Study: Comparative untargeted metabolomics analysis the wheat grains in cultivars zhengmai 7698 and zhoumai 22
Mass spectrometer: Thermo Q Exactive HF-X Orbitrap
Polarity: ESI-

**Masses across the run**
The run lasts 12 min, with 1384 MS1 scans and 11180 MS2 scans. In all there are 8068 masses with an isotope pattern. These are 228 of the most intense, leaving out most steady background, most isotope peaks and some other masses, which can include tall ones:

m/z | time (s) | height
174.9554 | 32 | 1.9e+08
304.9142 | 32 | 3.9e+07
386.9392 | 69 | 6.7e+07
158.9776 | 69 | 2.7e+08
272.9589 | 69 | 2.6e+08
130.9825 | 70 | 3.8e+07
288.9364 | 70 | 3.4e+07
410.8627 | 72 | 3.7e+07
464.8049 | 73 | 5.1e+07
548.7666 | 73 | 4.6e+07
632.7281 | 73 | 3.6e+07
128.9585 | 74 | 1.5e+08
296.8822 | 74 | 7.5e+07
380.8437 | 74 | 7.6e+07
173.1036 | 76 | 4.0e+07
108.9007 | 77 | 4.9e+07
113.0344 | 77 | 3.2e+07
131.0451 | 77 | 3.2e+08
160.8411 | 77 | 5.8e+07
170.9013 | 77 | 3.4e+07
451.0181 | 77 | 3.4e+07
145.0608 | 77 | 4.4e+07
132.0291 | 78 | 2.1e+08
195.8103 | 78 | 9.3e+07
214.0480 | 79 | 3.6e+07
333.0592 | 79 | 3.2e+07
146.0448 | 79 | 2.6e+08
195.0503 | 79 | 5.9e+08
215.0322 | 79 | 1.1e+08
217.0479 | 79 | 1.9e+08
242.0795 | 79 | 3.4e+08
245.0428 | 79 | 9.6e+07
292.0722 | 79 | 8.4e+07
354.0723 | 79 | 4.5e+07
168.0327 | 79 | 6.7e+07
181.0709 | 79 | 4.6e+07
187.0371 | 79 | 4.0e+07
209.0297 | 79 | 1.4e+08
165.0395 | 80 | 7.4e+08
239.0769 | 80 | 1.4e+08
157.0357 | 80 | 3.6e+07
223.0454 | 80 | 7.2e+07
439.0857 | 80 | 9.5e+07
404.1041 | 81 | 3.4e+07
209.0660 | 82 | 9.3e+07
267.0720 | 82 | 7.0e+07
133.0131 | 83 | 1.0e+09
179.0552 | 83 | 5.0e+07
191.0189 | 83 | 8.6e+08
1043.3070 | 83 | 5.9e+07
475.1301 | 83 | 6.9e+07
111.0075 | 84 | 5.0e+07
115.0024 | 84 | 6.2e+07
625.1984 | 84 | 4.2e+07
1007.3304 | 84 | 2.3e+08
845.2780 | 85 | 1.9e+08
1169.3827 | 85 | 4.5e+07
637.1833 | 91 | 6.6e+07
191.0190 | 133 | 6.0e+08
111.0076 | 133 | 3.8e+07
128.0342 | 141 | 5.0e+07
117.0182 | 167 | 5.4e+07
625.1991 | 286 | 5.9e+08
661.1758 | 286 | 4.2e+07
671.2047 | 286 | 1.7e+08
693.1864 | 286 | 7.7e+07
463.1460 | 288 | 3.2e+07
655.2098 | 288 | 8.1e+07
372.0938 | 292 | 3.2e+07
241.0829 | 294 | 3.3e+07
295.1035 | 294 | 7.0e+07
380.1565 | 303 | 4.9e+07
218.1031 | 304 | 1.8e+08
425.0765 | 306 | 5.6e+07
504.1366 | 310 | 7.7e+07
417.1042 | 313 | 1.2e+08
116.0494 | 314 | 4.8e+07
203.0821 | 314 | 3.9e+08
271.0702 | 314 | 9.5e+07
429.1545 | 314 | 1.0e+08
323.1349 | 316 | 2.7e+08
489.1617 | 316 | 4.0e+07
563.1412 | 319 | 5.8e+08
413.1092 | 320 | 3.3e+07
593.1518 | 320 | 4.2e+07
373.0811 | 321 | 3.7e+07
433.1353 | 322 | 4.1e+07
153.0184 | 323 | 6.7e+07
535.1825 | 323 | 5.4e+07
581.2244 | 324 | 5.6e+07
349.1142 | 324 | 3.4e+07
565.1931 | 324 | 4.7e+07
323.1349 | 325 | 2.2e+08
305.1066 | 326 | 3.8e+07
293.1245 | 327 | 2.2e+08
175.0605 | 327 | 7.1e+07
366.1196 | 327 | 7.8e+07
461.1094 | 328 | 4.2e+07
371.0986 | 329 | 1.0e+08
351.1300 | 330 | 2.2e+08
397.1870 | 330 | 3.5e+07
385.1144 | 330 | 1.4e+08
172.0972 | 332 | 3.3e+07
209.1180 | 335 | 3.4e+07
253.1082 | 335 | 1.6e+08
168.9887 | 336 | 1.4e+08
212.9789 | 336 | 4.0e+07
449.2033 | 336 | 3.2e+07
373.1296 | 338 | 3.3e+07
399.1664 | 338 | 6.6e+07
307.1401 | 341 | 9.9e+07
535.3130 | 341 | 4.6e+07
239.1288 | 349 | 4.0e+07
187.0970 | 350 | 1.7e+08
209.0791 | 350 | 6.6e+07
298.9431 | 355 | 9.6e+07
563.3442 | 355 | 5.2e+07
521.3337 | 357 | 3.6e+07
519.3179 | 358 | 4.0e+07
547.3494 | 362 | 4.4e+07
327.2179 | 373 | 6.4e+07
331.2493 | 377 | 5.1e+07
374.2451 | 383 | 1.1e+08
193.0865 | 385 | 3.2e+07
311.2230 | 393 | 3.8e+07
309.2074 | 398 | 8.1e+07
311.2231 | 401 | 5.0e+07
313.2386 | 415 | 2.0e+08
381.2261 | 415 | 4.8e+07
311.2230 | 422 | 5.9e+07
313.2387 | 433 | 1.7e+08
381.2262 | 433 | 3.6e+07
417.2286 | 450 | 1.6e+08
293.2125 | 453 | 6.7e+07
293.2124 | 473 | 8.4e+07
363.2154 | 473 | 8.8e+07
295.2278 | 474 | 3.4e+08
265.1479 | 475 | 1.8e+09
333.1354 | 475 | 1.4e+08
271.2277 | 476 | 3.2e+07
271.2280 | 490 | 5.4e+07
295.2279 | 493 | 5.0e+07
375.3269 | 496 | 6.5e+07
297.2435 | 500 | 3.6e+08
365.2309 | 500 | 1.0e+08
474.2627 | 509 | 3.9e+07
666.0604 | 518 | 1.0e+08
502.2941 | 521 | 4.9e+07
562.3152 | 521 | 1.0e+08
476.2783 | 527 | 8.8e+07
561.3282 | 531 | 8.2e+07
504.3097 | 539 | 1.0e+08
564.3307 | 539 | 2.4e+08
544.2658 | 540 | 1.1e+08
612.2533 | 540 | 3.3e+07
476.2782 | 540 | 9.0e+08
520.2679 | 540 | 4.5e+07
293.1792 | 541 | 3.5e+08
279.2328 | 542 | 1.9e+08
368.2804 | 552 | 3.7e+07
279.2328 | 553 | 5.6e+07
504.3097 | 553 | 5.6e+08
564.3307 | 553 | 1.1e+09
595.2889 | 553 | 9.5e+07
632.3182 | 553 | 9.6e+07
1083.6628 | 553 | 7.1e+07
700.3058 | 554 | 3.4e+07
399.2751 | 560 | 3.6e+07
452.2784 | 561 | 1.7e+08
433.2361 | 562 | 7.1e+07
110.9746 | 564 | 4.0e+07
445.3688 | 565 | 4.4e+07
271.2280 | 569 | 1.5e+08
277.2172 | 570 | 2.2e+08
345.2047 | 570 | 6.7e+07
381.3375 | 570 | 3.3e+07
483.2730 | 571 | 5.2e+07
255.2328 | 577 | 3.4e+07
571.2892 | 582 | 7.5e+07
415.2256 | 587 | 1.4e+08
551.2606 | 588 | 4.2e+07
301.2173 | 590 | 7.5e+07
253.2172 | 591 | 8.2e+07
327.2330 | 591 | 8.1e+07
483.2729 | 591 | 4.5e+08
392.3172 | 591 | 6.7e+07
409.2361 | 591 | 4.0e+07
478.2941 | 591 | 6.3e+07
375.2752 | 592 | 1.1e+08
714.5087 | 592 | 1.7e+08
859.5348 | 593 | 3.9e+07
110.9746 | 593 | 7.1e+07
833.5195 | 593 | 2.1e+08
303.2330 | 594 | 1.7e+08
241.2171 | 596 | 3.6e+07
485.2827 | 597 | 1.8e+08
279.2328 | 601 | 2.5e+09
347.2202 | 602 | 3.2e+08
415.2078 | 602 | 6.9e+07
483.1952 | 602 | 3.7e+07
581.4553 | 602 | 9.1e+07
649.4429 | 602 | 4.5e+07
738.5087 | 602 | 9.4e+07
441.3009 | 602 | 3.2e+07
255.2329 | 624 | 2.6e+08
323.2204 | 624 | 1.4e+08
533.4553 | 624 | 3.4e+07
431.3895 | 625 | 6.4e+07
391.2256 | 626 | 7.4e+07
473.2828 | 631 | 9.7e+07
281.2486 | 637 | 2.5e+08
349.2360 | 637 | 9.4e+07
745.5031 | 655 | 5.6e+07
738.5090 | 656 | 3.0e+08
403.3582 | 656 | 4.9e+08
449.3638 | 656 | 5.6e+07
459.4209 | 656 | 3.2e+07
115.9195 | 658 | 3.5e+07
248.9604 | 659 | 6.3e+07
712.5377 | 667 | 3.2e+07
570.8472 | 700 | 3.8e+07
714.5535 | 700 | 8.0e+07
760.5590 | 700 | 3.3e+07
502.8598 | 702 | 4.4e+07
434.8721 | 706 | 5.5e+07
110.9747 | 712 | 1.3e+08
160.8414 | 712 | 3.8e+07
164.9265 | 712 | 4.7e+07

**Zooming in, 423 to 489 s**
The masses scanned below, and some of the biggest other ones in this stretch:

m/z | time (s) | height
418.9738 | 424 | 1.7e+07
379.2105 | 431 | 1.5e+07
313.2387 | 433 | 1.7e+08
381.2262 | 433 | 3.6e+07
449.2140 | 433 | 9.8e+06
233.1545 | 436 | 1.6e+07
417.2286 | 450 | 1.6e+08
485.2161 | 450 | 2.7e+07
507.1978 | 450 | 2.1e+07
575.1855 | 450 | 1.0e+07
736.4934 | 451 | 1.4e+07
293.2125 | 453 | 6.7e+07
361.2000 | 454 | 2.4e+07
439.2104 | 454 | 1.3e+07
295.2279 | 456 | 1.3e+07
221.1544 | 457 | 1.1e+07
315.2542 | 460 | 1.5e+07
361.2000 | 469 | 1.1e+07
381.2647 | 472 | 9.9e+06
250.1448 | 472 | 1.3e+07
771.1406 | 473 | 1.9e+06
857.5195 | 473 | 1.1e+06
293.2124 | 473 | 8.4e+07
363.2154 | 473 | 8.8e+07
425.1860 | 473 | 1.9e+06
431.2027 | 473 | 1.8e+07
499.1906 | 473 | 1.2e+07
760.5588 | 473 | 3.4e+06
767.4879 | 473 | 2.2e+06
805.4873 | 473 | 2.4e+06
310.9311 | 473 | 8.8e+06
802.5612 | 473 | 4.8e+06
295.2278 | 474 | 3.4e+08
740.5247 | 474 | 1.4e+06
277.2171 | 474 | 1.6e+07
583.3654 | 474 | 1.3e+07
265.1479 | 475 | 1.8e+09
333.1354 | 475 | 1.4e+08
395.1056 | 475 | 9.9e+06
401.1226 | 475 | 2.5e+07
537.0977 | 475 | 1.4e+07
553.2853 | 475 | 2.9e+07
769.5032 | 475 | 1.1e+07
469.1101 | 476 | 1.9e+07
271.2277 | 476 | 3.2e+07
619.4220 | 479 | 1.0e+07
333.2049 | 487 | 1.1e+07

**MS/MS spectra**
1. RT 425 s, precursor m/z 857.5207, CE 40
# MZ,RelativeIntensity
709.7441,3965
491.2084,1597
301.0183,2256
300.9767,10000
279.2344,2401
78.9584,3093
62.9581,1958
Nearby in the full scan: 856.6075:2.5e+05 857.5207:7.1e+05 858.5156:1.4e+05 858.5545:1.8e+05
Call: Best ion formula, uncertain: C45H78O13P-. This scan alone may not settle the call.

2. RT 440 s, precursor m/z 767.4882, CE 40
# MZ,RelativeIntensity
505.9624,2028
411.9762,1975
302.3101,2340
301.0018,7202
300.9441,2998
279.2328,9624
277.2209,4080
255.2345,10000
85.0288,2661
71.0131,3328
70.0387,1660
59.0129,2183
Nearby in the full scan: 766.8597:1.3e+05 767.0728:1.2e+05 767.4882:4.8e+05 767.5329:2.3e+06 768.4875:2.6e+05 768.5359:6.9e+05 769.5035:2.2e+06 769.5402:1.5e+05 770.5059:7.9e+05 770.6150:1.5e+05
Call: Best ion formula, uncertain: C42H72O10P-. The spectrum may be mixed.

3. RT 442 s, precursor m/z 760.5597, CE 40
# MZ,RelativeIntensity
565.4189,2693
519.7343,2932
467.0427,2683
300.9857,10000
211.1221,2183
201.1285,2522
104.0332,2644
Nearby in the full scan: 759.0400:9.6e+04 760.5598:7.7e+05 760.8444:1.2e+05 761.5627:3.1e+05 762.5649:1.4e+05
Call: Best ion formula, uncertain: C41H78NO11-. This ion alone may not settle the call.

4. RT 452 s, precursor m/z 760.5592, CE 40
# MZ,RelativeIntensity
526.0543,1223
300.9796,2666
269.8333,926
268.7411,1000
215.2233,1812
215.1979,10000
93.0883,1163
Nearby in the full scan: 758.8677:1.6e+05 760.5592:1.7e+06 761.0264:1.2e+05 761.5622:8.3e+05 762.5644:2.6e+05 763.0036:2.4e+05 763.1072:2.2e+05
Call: Composition C41H78NO11-; not identified further. This ion alone may not settle the call. Much of the strong signal is not assigned to this ion.

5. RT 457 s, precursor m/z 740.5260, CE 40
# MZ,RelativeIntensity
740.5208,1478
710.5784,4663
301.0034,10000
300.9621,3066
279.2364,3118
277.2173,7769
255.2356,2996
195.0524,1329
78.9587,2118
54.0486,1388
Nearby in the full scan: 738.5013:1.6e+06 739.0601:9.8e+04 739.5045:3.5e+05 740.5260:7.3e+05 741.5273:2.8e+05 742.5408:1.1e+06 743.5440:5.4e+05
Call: Best ion formula, uncertain: C41H75NO8P-.

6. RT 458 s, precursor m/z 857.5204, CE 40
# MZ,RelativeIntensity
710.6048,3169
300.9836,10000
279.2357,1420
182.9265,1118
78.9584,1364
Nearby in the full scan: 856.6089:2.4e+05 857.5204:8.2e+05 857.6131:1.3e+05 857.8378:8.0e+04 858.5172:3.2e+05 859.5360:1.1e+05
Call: Best ion formula, uncertain: C45H78O13P-. This scan alone may not settle the call.

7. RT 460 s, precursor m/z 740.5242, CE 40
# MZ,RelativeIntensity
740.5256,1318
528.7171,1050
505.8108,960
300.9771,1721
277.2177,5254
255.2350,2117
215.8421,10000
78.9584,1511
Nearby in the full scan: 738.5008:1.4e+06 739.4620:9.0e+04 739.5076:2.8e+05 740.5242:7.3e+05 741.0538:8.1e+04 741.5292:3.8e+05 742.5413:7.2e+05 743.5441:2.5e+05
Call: Best ion formula, uncertain: C41H75NO8P-.

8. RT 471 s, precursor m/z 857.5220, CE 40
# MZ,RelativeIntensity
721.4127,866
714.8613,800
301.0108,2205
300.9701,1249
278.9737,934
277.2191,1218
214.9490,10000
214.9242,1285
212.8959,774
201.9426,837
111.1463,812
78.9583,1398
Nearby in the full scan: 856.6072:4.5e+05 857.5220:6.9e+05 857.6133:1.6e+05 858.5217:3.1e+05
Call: Best ion formula, uncertain: C45H78O13P-. This scan alone may not settle the call. Much of the strong signal is not assigned to this ion.

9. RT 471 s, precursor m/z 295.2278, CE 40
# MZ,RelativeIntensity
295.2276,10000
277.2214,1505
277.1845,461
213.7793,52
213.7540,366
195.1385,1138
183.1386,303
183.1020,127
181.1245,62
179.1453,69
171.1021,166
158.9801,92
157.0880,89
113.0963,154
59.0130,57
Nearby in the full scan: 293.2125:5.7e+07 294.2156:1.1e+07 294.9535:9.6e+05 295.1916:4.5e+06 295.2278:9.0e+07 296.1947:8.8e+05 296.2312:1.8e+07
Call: Composition C18H31O3-; not identified further. This scan alone may not settle the call.

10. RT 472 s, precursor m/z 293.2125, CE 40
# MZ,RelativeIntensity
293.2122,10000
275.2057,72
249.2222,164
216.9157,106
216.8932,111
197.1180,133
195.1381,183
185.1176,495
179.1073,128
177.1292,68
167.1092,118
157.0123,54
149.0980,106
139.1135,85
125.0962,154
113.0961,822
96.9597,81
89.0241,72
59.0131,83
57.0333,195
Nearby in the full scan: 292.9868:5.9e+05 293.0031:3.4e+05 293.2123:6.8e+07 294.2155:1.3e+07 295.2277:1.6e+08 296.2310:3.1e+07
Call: Ranked ion formulas (unconfirmed): C18H29O3-, score 0.91. Top candidate: [M-H]- of C18H30O3. Under C18H29O3-: peaks explained: 195.1381 C12H19O2-, 185.1176 C10H17O3-, 179.1073 C11H15O2-, 125.0962 C8H13O-, 113.0961 C7H13O-, 89.0241 C3H5O3-, 59.0131 C2H3O2-, 57.0333 C3H5O-. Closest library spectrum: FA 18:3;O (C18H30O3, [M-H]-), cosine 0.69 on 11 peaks; too weak to name it.

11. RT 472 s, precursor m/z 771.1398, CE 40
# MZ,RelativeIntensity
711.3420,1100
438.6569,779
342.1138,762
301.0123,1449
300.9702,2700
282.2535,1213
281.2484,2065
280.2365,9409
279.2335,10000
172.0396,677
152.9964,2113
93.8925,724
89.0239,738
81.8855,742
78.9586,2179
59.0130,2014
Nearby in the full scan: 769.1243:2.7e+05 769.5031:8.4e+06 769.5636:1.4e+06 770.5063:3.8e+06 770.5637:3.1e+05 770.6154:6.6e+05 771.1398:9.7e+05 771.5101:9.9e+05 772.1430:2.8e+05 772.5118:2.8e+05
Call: Not annotated. The spectrum may be mixed.

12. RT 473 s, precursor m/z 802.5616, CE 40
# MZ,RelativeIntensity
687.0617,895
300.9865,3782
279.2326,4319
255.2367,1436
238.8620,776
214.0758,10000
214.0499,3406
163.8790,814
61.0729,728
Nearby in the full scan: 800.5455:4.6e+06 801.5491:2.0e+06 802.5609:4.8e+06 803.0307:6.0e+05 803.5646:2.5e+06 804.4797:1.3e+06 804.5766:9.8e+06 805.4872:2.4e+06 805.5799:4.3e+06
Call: Probably PC 34:2, C42H80NO8P, as [M+HCOO]-.
Peak assignments:
  214.0499 C12H8NO3-
  214.0758 C10H15O3P-•

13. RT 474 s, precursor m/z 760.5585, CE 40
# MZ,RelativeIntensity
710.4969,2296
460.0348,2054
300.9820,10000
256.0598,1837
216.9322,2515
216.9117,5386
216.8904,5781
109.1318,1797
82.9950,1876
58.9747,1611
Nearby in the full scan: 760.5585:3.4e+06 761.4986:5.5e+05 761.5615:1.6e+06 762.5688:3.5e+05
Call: Composition C41H78NO11-; not identified further. This ion alone may not settle the call. Much of the strong signal is not assigned to this ion.

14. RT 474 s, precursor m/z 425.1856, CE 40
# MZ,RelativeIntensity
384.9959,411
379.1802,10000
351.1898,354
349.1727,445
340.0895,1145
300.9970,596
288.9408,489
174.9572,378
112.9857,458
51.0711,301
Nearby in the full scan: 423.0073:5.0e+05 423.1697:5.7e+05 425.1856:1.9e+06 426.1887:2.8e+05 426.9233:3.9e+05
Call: Ranked ion formulas (unconfirmed): C27H25N2O3-, score 0.17.

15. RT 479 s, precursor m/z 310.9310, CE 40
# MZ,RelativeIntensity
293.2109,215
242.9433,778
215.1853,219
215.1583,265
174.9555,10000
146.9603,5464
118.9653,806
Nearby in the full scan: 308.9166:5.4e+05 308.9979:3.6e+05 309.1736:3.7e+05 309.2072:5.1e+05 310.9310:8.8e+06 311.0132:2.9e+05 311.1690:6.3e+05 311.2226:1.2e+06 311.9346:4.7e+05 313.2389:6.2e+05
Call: Reads as inorganic or metal-containing ion.

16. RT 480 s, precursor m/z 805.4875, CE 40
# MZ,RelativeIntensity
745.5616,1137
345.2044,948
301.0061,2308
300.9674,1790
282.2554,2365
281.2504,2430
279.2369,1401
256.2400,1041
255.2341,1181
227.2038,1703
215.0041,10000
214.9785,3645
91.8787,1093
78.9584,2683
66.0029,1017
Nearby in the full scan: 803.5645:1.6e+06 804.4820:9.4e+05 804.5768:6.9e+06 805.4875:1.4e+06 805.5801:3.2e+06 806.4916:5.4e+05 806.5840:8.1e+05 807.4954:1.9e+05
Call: Best ion formula, uncertain: C41H74O13P-. This scan alone may not settle the call. The spectrum may be mixed.

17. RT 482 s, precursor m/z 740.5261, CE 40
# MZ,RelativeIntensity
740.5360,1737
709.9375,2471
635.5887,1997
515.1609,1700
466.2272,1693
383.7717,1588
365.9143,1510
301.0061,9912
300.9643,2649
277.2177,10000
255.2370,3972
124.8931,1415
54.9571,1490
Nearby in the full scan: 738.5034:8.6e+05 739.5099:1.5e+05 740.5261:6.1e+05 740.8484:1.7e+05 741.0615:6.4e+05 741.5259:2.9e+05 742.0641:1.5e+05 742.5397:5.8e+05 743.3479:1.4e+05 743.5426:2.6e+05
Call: Composition C41H75NO8P-; not identified further. This scan alone may not settle the call. The spectrum may be mixed.

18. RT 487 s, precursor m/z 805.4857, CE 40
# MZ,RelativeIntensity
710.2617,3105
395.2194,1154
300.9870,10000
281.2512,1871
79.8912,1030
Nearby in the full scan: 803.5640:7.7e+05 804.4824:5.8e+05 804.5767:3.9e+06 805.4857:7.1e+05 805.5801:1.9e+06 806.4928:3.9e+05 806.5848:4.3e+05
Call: Best ion formula, uncertain: C41H74O13P-. This scan alone may not settle the call. Much of the strong signal is not assigned to this ion. The spectrum may be mixed.

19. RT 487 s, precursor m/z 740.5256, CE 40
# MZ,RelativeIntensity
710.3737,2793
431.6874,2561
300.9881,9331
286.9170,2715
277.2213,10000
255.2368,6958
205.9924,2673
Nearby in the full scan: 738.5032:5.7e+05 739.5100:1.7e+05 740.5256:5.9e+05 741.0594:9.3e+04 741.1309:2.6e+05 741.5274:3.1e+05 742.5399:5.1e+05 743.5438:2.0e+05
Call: Best ion formula, uncertain: C41H75NO8P-. This scan alone may not settle the call. Much of the strong signal is not assigned to this ion.

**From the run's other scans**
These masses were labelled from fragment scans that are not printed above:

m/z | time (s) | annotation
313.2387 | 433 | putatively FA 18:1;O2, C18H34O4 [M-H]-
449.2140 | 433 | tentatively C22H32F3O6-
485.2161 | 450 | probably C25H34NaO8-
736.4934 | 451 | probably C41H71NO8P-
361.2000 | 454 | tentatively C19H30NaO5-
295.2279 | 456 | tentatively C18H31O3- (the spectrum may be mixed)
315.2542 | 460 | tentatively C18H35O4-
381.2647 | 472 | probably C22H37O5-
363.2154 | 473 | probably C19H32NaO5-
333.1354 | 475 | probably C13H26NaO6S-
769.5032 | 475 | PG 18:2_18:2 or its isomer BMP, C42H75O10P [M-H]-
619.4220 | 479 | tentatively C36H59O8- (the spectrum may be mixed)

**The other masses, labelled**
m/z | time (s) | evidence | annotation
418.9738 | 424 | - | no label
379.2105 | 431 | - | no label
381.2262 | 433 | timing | probably [M-H+HCOONa]- of the molecule that gives 313.2387 (putatively FA 18:1;O2)
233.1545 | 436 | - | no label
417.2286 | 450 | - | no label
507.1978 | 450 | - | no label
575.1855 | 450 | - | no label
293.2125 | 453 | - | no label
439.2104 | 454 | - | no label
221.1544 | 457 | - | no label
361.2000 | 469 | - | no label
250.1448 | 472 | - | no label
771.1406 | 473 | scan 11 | no label
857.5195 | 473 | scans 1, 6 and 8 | tentatively C45H78O13P-
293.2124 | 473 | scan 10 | no label
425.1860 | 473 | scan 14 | no label
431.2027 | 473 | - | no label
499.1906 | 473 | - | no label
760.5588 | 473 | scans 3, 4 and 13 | tentatively C41H78NO11-
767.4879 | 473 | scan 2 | tentatively C42H72O10P- (the spectrum may be mixed)
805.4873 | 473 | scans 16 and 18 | tentatively C41H74O13P- (the spectrum may be mixed)
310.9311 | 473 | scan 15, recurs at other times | probably an inorganic or metal-containing ion (perhaps background, or a peak's tail)
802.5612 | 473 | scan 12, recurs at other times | likely PC 34:2, C42H80NO8P [M+HCOO]- (perhaps background, or a peak's tail)
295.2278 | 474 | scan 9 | probably C18H31O3-
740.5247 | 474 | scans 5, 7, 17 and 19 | tentatively C41H75NO8P-
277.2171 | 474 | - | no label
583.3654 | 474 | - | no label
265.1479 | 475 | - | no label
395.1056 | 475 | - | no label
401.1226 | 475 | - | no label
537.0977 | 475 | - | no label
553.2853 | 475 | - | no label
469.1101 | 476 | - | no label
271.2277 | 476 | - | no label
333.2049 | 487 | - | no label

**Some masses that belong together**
- At 433 s, 2 masses probably come from one molecule, putatively FA 18:1;O2 (C18H34O4): 313.2387 [M-H]- and 381.2262 [M-H+HCOONa]-.